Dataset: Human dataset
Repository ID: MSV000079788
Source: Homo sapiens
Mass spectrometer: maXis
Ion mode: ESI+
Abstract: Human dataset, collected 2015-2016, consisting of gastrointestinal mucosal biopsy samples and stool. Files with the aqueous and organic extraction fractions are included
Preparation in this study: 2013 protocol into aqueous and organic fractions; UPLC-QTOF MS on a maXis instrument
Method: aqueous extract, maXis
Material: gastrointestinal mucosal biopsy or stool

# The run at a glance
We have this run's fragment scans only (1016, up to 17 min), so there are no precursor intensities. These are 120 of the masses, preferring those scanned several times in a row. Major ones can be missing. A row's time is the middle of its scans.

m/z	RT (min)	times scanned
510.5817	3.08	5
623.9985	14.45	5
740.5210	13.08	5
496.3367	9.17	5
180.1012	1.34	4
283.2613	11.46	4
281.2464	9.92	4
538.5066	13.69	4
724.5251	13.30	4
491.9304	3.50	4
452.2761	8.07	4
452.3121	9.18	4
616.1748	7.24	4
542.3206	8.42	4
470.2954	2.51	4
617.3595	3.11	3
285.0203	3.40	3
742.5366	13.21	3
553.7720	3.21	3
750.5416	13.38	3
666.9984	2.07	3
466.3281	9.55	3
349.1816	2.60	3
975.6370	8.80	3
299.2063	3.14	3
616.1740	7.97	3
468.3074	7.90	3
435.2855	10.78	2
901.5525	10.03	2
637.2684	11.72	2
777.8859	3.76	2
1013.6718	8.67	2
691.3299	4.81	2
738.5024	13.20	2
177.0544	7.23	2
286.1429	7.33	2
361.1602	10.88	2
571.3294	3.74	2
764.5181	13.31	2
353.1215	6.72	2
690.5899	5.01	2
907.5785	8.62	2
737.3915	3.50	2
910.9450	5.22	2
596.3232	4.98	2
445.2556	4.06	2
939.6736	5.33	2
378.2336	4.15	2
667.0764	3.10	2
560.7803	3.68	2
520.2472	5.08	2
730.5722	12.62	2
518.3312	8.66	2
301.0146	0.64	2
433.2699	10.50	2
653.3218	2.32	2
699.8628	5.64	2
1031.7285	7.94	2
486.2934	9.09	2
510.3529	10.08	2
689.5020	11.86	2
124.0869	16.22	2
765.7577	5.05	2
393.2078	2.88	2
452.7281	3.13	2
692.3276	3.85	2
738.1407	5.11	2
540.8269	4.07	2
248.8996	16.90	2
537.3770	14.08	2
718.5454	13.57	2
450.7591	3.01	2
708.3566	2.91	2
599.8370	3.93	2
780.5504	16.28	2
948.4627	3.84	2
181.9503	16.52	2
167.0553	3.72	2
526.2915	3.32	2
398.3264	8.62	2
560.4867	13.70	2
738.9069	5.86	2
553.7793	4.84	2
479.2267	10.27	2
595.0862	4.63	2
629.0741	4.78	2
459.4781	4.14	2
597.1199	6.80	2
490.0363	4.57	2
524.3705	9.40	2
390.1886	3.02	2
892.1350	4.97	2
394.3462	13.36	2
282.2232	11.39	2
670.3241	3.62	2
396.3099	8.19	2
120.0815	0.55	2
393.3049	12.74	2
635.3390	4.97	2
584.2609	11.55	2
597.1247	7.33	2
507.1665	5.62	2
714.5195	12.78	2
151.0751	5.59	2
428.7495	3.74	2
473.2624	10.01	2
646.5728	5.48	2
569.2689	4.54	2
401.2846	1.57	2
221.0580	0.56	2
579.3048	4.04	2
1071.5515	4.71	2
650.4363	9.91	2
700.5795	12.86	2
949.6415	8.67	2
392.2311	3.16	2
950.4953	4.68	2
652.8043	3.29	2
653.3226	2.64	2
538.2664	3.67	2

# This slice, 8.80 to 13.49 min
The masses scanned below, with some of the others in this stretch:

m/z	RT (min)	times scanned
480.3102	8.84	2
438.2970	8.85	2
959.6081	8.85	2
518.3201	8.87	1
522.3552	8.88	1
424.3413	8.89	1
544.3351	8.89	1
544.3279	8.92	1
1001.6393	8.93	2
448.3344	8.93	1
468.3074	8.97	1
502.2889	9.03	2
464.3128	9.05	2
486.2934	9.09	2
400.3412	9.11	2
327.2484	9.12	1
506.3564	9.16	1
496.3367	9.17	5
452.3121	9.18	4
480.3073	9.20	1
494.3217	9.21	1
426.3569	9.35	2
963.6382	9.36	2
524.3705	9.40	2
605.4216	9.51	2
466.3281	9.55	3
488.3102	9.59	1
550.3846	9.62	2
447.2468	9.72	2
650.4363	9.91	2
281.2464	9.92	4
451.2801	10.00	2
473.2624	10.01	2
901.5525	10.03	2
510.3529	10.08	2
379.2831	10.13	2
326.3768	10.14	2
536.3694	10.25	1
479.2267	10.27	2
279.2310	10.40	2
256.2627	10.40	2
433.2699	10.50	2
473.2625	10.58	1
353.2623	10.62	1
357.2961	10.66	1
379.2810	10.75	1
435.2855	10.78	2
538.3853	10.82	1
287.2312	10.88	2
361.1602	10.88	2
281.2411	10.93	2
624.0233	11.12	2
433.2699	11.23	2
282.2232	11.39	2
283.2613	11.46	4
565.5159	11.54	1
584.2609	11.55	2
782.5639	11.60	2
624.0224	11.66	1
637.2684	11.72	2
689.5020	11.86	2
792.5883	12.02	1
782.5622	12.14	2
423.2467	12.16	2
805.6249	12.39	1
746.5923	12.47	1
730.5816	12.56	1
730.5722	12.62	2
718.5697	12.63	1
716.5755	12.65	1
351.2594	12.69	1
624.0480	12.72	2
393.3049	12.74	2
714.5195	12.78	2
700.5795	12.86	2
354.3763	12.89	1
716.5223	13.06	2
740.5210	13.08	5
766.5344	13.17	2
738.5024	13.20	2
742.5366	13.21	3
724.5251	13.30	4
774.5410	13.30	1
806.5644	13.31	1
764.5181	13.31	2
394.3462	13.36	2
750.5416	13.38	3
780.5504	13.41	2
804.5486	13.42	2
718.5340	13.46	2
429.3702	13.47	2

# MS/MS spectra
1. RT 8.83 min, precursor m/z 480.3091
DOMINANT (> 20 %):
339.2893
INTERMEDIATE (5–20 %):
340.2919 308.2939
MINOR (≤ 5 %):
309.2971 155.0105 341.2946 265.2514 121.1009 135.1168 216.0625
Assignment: [M+H]+ of LPE 18:1, C23H46NO7P (rule-based lipid annotation).
Fragment ions: 339.2893 C21H39O3+ loss of C2H8NO4P | 308.2939 C20H38NO+ loss of C3H9O6P

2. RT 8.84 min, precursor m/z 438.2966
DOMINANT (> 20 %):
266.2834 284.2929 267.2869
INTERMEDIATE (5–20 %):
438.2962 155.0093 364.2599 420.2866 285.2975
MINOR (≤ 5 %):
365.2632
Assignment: Tentative: LPE O-16:1 (C21H44NO6P, [M+H]+).
Fragment ions: 438.2962 C21H45NO6P+ (precursor) | 420.2866 C21H43NO5P+ loss of H2O | 364.2599 C18H39NO4P+ loss of C3H6O2 | 284.2929 C18H38NO+ loss of C3H7O5P | 266.2834 C18H36N+ loss of C3H9O6P | 155.0093 C3H8O5P+

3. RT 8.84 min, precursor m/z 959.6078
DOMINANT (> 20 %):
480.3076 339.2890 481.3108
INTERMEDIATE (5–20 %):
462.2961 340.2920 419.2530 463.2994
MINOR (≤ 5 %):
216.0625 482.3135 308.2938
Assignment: Comes out with scan 1, and the two masses fit one molecule, C23H46NO7P, as [M+H]+ there and [2M+H]+ here. So this ion is probably C46H93N2O14P2+.
Fragment ions: 216.0625 C5H15NO6P+

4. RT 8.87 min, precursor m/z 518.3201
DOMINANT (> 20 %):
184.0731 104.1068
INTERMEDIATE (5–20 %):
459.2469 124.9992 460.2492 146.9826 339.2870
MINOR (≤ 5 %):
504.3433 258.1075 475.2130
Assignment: Ion formula C24H50NNaO7P+; adduct and structure open. (p = 1.00). Likely class: Glycerophospholipids.
Fragment ions: 459.2469 C21H41NaO7P+ loss of C3H9N | 104.1068 C5H14NO+

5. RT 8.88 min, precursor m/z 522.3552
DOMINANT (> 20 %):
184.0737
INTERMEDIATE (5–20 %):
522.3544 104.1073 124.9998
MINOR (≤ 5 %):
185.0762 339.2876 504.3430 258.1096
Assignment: lysophosphatidylcholine; LPC 18:1; C26H52NO7P; [M+H]+. Double-bond position and branching are not determined.
Fragment ions: 522.3544 C26H53NO7P+ (precursor) | 339.2876 C21H39O3+ loss of C5H14NO4P | 184.0737 C5H15NO4P+ | 124.9998 C2H6O4P+ | 104.1073 C5H14NO+

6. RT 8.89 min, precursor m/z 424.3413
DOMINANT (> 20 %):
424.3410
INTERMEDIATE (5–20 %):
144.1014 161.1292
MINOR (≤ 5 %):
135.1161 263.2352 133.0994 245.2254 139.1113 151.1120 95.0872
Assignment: Ion formula C25H46NO4+; adduct and structure open. (p = 1.00).
Fragment ions: 424.3410 C25H46NO4+ (precursor) | 263.2352 C18H31O+ loss of C7H15NO3 | 245.2254 C18H29+ loss of C7H17NO4 | 151.1120 C10H15O+ | 144.1014 C7H14NO2+ | 139.1113 C9H15O+ | 135.1161 C10H15+

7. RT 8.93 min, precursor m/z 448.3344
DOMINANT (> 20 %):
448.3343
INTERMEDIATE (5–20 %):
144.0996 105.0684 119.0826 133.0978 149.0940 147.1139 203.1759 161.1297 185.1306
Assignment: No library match. Formula: undetermined.

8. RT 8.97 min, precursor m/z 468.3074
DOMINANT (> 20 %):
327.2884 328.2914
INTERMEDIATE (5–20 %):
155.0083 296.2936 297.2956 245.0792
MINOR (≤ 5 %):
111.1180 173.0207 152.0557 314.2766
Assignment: Fragments are those of a lysophosphatidylethanolamine. Mass fits LPE 17:0, C22H46NO7P, as [M+H]+.
Fragment ions: 327.2884 C20H39O3+ loss of C2H8NO4P | 296.2936 C19H38NO+ loss of C3H9O6P | 173.0207 C3H10O6P+

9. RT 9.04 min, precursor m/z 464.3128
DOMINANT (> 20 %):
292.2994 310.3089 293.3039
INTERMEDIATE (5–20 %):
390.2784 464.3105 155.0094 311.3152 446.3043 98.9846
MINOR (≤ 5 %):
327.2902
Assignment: Likely formula C23H46NO6P ([M+H]+, ion C23H47NO6P+). (p = 0.96). Likely class: Glycerophospholipids.
Candidates for C23H46NO6P [M+H]+, with the chance of each: CCCCCC=CCC=CCCCCCCCCNCCOP(=O)(O)OCC(O)CO (in silico) 14% | none of these 86%
Fragment ions: 464.3105 C23H47NO6P+ (precursor) | 446.3043 C23H45NO5P+ loss of H2O | 390.2784 C20H41NO4P+ loss of C3H6O2 | 327.2902 C20H39O3+ loss of C3H8NO3P | 310.3089 C20H40NO+ loss of C3H7O5P | 292.2994 C20H38N+ loss of C3H9O6P | 155.0094 C3H8O5P+ | 98.9846 H4O4P+

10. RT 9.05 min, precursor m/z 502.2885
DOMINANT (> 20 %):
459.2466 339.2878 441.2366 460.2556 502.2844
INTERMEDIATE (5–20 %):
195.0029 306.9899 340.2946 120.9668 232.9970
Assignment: Probably LPE 18:1, C23H46NO7P, as [M+Na]+. (p = 0.76).
Fragment ions: 502.2844 C23H46NNaO7P+ (precursor) | 459.2466 C21H41NaO7P+ loss of C2H5N | 441.2366 C21H39NaO6P+ loss of C2H7NO | 195.0029 C3H9NaO6P+

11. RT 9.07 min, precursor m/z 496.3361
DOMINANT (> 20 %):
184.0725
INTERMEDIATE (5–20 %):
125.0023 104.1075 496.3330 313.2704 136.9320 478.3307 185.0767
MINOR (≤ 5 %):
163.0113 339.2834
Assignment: Fragments are those of a lysophosphatidylcholine. Mass fits LPC 16:0, C24H50NO7P, as [M+H]+.
Fragment ions: 496.3330 C24H51NO7P+ (precursor) | 478.3307 C24H49NO6P+ loss of H2O | 184.0725 C5H15NO4P+ | 104.1075 C5H14NO+

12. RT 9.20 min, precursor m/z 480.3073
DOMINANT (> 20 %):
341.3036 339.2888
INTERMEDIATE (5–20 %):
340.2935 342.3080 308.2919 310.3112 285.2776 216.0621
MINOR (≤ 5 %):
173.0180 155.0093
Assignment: Level 3: LPE 18:1 | C23H46NO7P | [M+H]+.
Fragment ions: 341.3036 C21H41O3+ loss of C2H6NO4P | 339.2888 C21H39O3+ loss of C2H8NO4P | 310.3112 C20H40NO+ loss of C3H7O6P | 308.2919 C20H38NO+ loss of C3H9O6P | 285.2776 C18H37O2+ loss of C5H10NO5P | 216.0621 C5H15NO6P+ | 155.0093 C3H8O5P+

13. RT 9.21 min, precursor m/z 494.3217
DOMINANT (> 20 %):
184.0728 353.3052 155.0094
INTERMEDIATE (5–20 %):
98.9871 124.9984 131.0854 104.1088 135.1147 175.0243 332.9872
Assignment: Best ion formula, uncertain: C24H49NO7P+. (p = 0.55). Likely class: Glycerophospholipids.
Fragment ions: 353.3052 C22H41O3+ loss of C2H8NO4P | 184.0728 C5H15NO4P+ | 155.0094 C3H8O5P+ | 131.0854 C10H11+ | 124.9984 C2H6O4P+

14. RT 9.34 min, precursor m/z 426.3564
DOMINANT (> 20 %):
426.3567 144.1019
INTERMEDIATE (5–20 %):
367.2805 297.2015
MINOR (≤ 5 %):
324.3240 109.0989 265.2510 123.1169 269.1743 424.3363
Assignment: Ion formula C25H48NO4+; adduct and structure open. (p = 0.99).
Fragment ions: 426.3567 C25H48NO4+ (precursor) | 324.3240 C21H42NO+ loss of C4H6O3 | 269.1743 C15H25O4+ loss of C10H23N | 265.2510 C18H33O+ loss of C7H15NO3 | 144.1019 C7H14NO2+ | 123.1169 C9H15+

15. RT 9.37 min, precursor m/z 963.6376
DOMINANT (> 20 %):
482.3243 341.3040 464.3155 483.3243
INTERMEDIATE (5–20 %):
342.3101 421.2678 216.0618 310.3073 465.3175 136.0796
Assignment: Ion formula C46H97N2O14P2+; adduct and structure open. (p = 0.95). Likely class: Glycerophospholipids.
Fragment ions: 341.3040 C21H41O3+ | 216.0618 C5H15NO6P+

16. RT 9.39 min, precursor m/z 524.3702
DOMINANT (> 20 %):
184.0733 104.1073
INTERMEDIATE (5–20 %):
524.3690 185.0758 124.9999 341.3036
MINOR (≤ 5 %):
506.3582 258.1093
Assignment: Level 3: LPC 18:0 | C26H54NO7P | [M+H]+.
Fragment ions: 524.3690 C26H55NO7P+ (precursor) | 506.3582 C26H53NO6P+ loss of H2O | 341.3036 C21H41O3+ loss of C5H14NO4P | 184.0733 C5H15NO4P+ | 124.9999 C2H6O4P+ | 104.1073 C5H14NO+

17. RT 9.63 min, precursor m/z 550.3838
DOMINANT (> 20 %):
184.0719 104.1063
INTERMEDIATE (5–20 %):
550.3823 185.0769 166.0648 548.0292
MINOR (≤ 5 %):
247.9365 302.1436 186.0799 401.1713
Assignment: lysophosphatidylcholine; LPC 20:1; C28H56NO7P; [M+H]+.
Fragment ions: 550.3823 C28H57NO7P+ (precursor) | 184.0719 C5H15NO4P+ | 166.0648 C12H8N+ | 104.1063 C5H14NO+

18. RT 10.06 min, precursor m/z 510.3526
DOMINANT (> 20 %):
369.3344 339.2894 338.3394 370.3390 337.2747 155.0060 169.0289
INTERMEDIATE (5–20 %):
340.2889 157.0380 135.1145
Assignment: Fragments are those of a lysophosphatidylethanolamine. Mass fits LPE 20:0, C25H52NO7P, as [M+H]+. Branching and the place of the chain on the backbone are not determined.
Fragment ions: 369.3344 C23H45O3+ loss of C2H8NO4P | 339.2894 C21H39O3+ | 338.3394 C22H44NO+ loss of C3H9O6P

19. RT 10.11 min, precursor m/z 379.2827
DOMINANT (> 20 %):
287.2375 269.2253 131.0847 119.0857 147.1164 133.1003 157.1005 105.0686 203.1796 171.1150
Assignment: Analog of *OC(CCCCC)CC(=O)O with * = one 20:4 acyl chain; mass difference -68.0626, -C5H8. Ion C23H39O4+, neutral C23H38O4. Treat the relationship as a lead only.
Fragment ions: 287.2375 C20H31O+ loss of C3H8O3 | 269.2253 C20H29+ | 203.1796 C15H23+ loss of C8H16O4 | 157.1005 C12H13+ | 147.1164 C11H15+ | 133.1003 C10H13+ | 131.0847 C10H11+ | 119.0857 C9H11+ | 105.0686 C8H9+

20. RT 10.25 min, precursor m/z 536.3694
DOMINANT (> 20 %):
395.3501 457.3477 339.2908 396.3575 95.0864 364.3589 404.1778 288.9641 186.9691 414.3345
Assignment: LPE 22:1, C27H54NO7P, [M+H]+; lysophosphatidylethanolamine by its class-specific fragments.
Fragment ions: 395.3501 C25H47O3+ loss of C2H8NO4P | 364.3589 C24H46NO+ loss of C3H9O6P | 95.0864 C7H11+

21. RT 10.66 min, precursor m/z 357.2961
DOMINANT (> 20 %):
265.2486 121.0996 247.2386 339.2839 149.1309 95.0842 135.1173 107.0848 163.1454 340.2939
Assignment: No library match. Formula: undetermined. Losses from the precursor: H2O to 339.2839. Small ions: 135.1173 C10H15+, 107.0848 C8H11+.

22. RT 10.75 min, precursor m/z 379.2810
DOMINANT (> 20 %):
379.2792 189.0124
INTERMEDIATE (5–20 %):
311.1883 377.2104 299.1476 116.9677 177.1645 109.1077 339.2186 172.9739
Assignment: Ion formula C21H40NaO4+; adduct and structure open. This ion alone may not settle the call. Much of the strong signal is not assigned to this ion.

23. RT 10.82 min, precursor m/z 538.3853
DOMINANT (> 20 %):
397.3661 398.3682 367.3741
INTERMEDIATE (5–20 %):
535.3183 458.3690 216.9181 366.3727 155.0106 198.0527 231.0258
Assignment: Level 3: LPE 22:0 | C27H56NO7P | [M+H]+.
Fragment ions: 397.3661 C25H49O3+ loss of C2H8NO4P | 366.3727 C24H48NO+ loss of C3H9O6P | 198.0527 C5H13NO5P+ | 155.0106 C3H8O5P+

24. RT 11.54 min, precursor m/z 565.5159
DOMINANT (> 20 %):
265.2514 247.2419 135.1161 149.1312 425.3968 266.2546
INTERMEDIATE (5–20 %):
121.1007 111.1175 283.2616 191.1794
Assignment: Ion formula C36H69O4+; adduct and structure open. (p = 1.00).
Fragment ions: 425.3968 C27H53O3+ loss of C9H16O | 283.2616 C18H35O2+ | 265.2514 C18H33O+ | 247.2419 C18H31+ | 191.1794 C14H23+ | 149.1312 C11H17+ | 135.1161 C10H15+ | 121.1007 C9H13+ | 111.1175 C8H15+

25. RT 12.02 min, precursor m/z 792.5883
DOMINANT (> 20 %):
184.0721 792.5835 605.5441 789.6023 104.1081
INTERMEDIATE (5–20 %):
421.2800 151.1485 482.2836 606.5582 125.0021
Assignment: Level 3: PC O-38:6 | C46H82NO7P | [M+H]+.
Fragment ions: 792.5835 C46H83NO7P+ (precursor) | 184.0721 C5H15NO4P+ | 151.1485 C11H19+

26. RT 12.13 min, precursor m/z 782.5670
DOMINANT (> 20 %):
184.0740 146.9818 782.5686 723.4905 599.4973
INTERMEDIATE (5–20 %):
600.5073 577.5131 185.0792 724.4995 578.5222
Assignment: Ion formula C42H82NNaO8P+; adduct and structure open. (p = 0.97). Likely class: Glycerophospholipids.
Fragment ions: 782.5686 C42H82NNaO8P+ (precursor) | 723.4905 C39H73NaO8P+ loss of C3H9N | 146.9818 C2H5NaO4P+

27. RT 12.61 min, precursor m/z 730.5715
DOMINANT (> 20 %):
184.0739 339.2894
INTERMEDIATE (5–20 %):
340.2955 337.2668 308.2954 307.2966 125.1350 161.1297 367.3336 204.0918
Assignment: Best ion formula, uncertain: C41H81NO7P+. (p = 0.79). Likely class: Glycerophospholipids.
Fragment ions: 367.3336 C27H43+ | 339.2894 C21H39O3+ | 308.2954 C20H38NO+ | 307.2966 C21H39O+

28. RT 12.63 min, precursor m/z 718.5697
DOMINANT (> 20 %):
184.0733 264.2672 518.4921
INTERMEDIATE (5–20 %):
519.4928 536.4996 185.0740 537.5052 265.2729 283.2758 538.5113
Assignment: ether phosphatidylcholine; PC O-32:1; C40H80NO7P; [M+H]+. Only the total of carbons and double bonds is known.
Fragment ions: 537.5052 C38H65O+ | 536.4996 C34H66NO3+ loss of C6H15O4P | 519.4928 C38H63+ | 518.4921 C34H64NO2+ | 264.2672 C18H34N+ | 184.0733 C5H15NO4P+

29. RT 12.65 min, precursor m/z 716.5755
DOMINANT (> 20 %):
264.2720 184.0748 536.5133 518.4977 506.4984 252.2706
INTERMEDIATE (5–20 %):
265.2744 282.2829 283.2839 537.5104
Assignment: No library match. Formula: undetermined. Losses from the precursor: C6H12O6 to 536.5133.

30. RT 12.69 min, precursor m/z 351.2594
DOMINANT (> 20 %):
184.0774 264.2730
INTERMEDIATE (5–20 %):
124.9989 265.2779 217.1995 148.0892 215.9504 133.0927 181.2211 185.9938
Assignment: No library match. Formula: undetermined.

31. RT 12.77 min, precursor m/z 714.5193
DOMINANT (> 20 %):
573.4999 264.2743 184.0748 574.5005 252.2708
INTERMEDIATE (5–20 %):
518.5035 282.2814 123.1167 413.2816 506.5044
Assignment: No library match. Formula: undetermined. Losses from the precursor: C2H8NO4P to 573.4999. Small ions: 123.1167 C9H15+.

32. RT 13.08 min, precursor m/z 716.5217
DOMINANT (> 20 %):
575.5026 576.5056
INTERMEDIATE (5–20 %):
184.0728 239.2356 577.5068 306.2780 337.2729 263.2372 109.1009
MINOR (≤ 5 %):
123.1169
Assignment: Ion formula C39H75NO8P+; adduct and structure open. (p = 1.00). Likely class: Glycerophospholipids.
Fragment ions: 575.5026 C37H67O4+ loss of C2H8NO4P | 337.2729 C21H37O3+ | 306.2780 C20H36NO+ | 263.2372 C18H31O+ | 239.2356 C16H31O+ | 184.0728 C5H15NO4P+ | 123.1169 C9H15+ | 109.1009 C8H13+

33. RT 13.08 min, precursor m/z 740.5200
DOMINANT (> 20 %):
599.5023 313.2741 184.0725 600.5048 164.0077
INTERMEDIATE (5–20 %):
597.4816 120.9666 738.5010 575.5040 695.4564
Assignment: Ion formula C41H75NO8P+; adduct and structure open. (p = 0.99). Likely class: Glycerophospholipids.
Fragment ions: 599.5023 C39H67O4+ loss of C2H8NO4P | 575.5040 C37H67O4+ loss of C4H8NO4P | 313.2741 C19H37O3+ | 184.0725 C5H15NO4P+

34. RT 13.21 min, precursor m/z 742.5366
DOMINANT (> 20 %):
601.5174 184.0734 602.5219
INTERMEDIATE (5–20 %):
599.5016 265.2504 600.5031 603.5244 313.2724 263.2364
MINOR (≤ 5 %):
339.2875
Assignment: Ion formula C41H77NO8P+; adduct and structure open. (p = 0.99). Likely class: Glycerophospholipids.
Fragment ions: 601.5174 C39H69O4+ loss of C2H8NO4P | 599.5016 C39H67O4+ | 339.2875 C21H39O3+ | 313.2724 C19H37O3+ | 265.2504 C18H33O+ | 263.2364 C18H31O+ | 184.0734 C5H15NO4P+

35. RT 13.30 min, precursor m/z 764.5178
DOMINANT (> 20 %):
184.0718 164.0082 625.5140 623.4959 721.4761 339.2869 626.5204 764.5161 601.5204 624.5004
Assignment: Ion formula C41H76NNaO8P+; adduct and structure open. (p = 0.98). Likely class: Glycerophospholipids.
Fragment ions: 764.5161 C41H76NNaO8P+ (precursor) | 721.4761 C39H71NaO8P+ loss of C2H5N | 624.5004 C40H66NO4+ | 623.4959 C39H68NaO4+ loss of C2H8NO4P | 601.5204 C39H69O4+ loss of C2H7NNaO4P | 164.0082 C2H8NNaO4P+

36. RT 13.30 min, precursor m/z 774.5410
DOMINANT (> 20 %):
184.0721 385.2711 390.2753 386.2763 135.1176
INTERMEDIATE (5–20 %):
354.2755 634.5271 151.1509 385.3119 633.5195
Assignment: Ion formula C45H77NO7P+; adduct and structure open. (p = 0.97).
Fragment ions: 354.2755 C17H41NO4P+ | 184.0721 C5H15NO4P+ | 135.1176 C10H15+

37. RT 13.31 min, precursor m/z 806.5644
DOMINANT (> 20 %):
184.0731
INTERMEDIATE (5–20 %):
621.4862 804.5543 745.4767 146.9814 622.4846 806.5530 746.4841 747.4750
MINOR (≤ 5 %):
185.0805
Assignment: Likely formula C46H80NO8P ([M+H]+, ion C46H81NO8P+). (p = 0.90). Likely class: Glycerophospholipids.
Fragment ions: 622.4846 C40H64NO4+ | 185.0805 C9H13O4+ | 184.0731 C5H15NO4P+

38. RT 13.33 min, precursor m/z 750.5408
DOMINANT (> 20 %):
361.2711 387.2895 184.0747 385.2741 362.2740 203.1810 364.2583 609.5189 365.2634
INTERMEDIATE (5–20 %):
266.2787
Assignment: Ion formula C43H77NO7P+; adduct and structure open. (p = 0.99).
Fragment ions: 387.2895 C25H39O3+ | 385.2741 C25H37O3+ | 364.2583 C18H39NO4P+ | 361.2711 C23H37O3+ | 184.0747 C12H10NO+

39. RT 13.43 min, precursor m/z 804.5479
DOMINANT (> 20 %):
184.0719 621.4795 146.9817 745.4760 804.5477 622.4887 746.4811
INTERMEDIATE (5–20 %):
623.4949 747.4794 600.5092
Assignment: Ion formula C44H80NNaO8P+; adduct and structure open. (p = 0.98). Likely class: Glycerophospholipids.
Fragment ions: 804.5477 C44H80NNaO8P+ (precursor) | 747.4794 C40H71NNaO8P+• | 746.4811 C41H72NaO8P+• | 745.4760 C41H71NaO8P+ loss of C3H9N | 622.4887 C35H70NNaO4P+ loss of C9H10O4 | 146.9817 C2H5NaO4P+

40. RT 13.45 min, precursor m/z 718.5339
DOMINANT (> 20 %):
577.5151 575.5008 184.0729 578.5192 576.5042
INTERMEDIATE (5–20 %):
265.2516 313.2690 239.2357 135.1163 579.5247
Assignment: Ion formula C39H77NO8P+; adduct and structure open. (p = 0.99). Likely class: Glycerophospholipids.
Fragment ions: 577.5151 C37H69O4+ loss of C2H8NO4P | 575.5008 C37H67O4+ | 265.2516 C18H33O+ | 239.2357 C16H31O+ | 184.0729 C5H15NO4P+ | 135.1163 C10H15+

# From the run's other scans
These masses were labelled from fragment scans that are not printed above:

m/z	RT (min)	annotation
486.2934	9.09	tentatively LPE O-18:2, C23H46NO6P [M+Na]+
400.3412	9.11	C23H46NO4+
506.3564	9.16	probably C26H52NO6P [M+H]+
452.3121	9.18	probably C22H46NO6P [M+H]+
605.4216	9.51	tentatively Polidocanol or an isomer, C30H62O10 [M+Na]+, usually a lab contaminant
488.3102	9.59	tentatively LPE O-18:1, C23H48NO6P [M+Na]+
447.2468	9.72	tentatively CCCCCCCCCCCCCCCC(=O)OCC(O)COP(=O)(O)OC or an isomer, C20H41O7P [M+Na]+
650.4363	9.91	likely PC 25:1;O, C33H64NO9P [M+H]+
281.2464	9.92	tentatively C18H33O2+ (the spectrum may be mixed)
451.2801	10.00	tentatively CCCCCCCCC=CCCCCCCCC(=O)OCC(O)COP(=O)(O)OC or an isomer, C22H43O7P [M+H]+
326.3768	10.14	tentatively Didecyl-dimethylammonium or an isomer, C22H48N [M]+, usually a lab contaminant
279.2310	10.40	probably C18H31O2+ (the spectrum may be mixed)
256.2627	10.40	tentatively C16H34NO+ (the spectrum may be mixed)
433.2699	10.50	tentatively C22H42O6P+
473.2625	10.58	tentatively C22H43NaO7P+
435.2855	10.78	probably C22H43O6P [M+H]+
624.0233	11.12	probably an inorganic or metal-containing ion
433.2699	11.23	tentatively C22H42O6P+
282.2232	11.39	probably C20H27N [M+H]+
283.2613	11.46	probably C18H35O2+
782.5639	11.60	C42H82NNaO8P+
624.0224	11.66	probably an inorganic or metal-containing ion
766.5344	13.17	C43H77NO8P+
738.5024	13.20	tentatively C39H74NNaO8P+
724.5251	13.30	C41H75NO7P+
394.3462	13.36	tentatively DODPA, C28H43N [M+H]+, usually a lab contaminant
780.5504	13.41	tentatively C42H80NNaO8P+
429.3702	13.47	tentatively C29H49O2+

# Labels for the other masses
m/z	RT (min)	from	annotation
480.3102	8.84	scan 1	LPE 18:1, C23H46NO7P [M+H]+
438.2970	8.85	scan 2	tentatively LPE O-16:1 or an isomer, C21H44NO6P [M+H]+
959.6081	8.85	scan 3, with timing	probably [2M+H]+ of the molecule that gives 480.3102 (LPE 18:1)
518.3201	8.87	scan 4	C24H50NNaO7P+
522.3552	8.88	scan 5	LPC 18:1, C26H52NO7P [M+H]+
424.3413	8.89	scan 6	C25H46NO4+
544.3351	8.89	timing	probably [M+Na]+ of the molecule that gives 522.3552 (LPC 18:1)
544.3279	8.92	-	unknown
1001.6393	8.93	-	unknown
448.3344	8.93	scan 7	unknown
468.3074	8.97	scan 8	LPE 17:0, C22H46NO7P [M+H]+
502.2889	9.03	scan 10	likely LPE 18:1, C23H46NO7P [M+Na]+
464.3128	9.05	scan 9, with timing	probably [M+H]+ of the molecule that gives 486.2934 (tentatively LPE O-18:2)
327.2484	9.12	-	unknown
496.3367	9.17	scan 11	LPC 16:0, C24H50NO7P [M+H]+
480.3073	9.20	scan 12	LPE 18:1, C23H46NO7P [M+H]+
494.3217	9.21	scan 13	tentatively C24H49NO7P+
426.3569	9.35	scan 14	C25H48NO4+
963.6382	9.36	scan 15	C46H97N2O14P2+
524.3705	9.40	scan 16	LPC 18:0, C26H54NO7P [M+H]+
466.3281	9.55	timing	probably [M+H]+ of the molecule that gives 488.3102 (tentatively LPE O-18:1)
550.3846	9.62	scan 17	LPC 20:1, C28H56NO7P [M+H]+
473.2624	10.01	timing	probably [M+Na]+ of the molecule that gives 451.2801 (tentatively CCCCCCCCC=CCCCCCCCC(=O)OCC(O)COP(=O)(O)OC or an isomer)
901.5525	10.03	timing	probably [2M+H]+ of the molecule that gives 451.2801 (tentatively CCCCCCCCC=CCCCCCCCC(=O)OCC(O)COP(=O)(O)OC or an isomer)
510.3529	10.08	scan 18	LPE 20:0, C25H52NO7P [M+H]+
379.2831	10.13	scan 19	C23H39O4+
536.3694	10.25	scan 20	LPE 22:1, C27H54NO7P [M+H]+
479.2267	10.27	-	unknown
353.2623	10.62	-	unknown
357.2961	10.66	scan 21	unknown
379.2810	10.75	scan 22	probably C21H40NaO4+ (the spectrum may be mixed)
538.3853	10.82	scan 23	LPE 22:0, C27H56NO7P [M+H]+
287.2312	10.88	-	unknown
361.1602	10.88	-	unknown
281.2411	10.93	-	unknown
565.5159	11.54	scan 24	C36H69O4+
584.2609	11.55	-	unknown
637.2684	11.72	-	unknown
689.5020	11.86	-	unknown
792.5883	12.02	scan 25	PC O-38:6, C46H82NO7P [M+H]+
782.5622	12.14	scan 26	C42H82NNaO8P+
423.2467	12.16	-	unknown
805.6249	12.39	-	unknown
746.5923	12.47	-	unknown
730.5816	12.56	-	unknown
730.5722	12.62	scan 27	tentatively C41H81NO7P+
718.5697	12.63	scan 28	PC O-32:1, C40H80NO7P [M+H]+
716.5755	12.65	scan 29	unknown
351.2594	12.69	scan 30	unknown
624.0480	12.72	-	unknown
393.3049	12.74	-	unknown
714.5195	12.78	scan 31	unknown
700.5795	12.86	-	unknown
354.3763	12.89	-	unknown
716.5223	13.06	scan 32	C39H75NO8P+
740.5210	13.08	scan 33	C41H75NO8P+
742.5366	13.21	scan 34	C41H77NO8P+
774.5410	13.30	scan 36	C45H77NO7P+
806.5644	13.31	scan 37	probably C46H80NO8P [M+H]+
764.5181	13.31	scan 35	C41H76NNaO8P+
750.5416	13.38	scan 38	C43H77NO7P+
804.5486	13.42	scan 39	C44H80NNaO8P+
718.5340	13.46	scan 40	C39H77NO8P+

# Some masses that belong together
- At 8.84 min, 2 masses probably come from one molecule, LPE 18:1 (C23H46NO7P): 480.3102 [M+H]+ and 959.6081 [2M+H]+.
- At 8.88 min, 2 masses probably come from one molecule, LPC 18:1 (C26H52NO7P): 522.3552 [M+H]+ and 544.3351 [M+Na]+.
- At 9.09 min, 2 masses probably come from one molecule, tentatively LPE O-18:2 (C23H46NO6P): 486.2934 [M+Na]+ and 464.3128 [M+H]+.
- At 9.59 min, 2 masses probably come from one molecule, tentatively LPE O-18:1 (C23H48NO6P): 488.3102 [M+Na]+ and 466.3281 [M+H]+.
- At 10.00 min, 3 masses probably come from one molecule, tentatively CCCCCCCCC=CCCCCCCCC(=O)OCC(O)COP(=O)(O)OC or an isomer (C22H43O7P): 451.2801 [M+H]+, 473.2624 [M+Na]+ and 901.5525 [2M+H]+.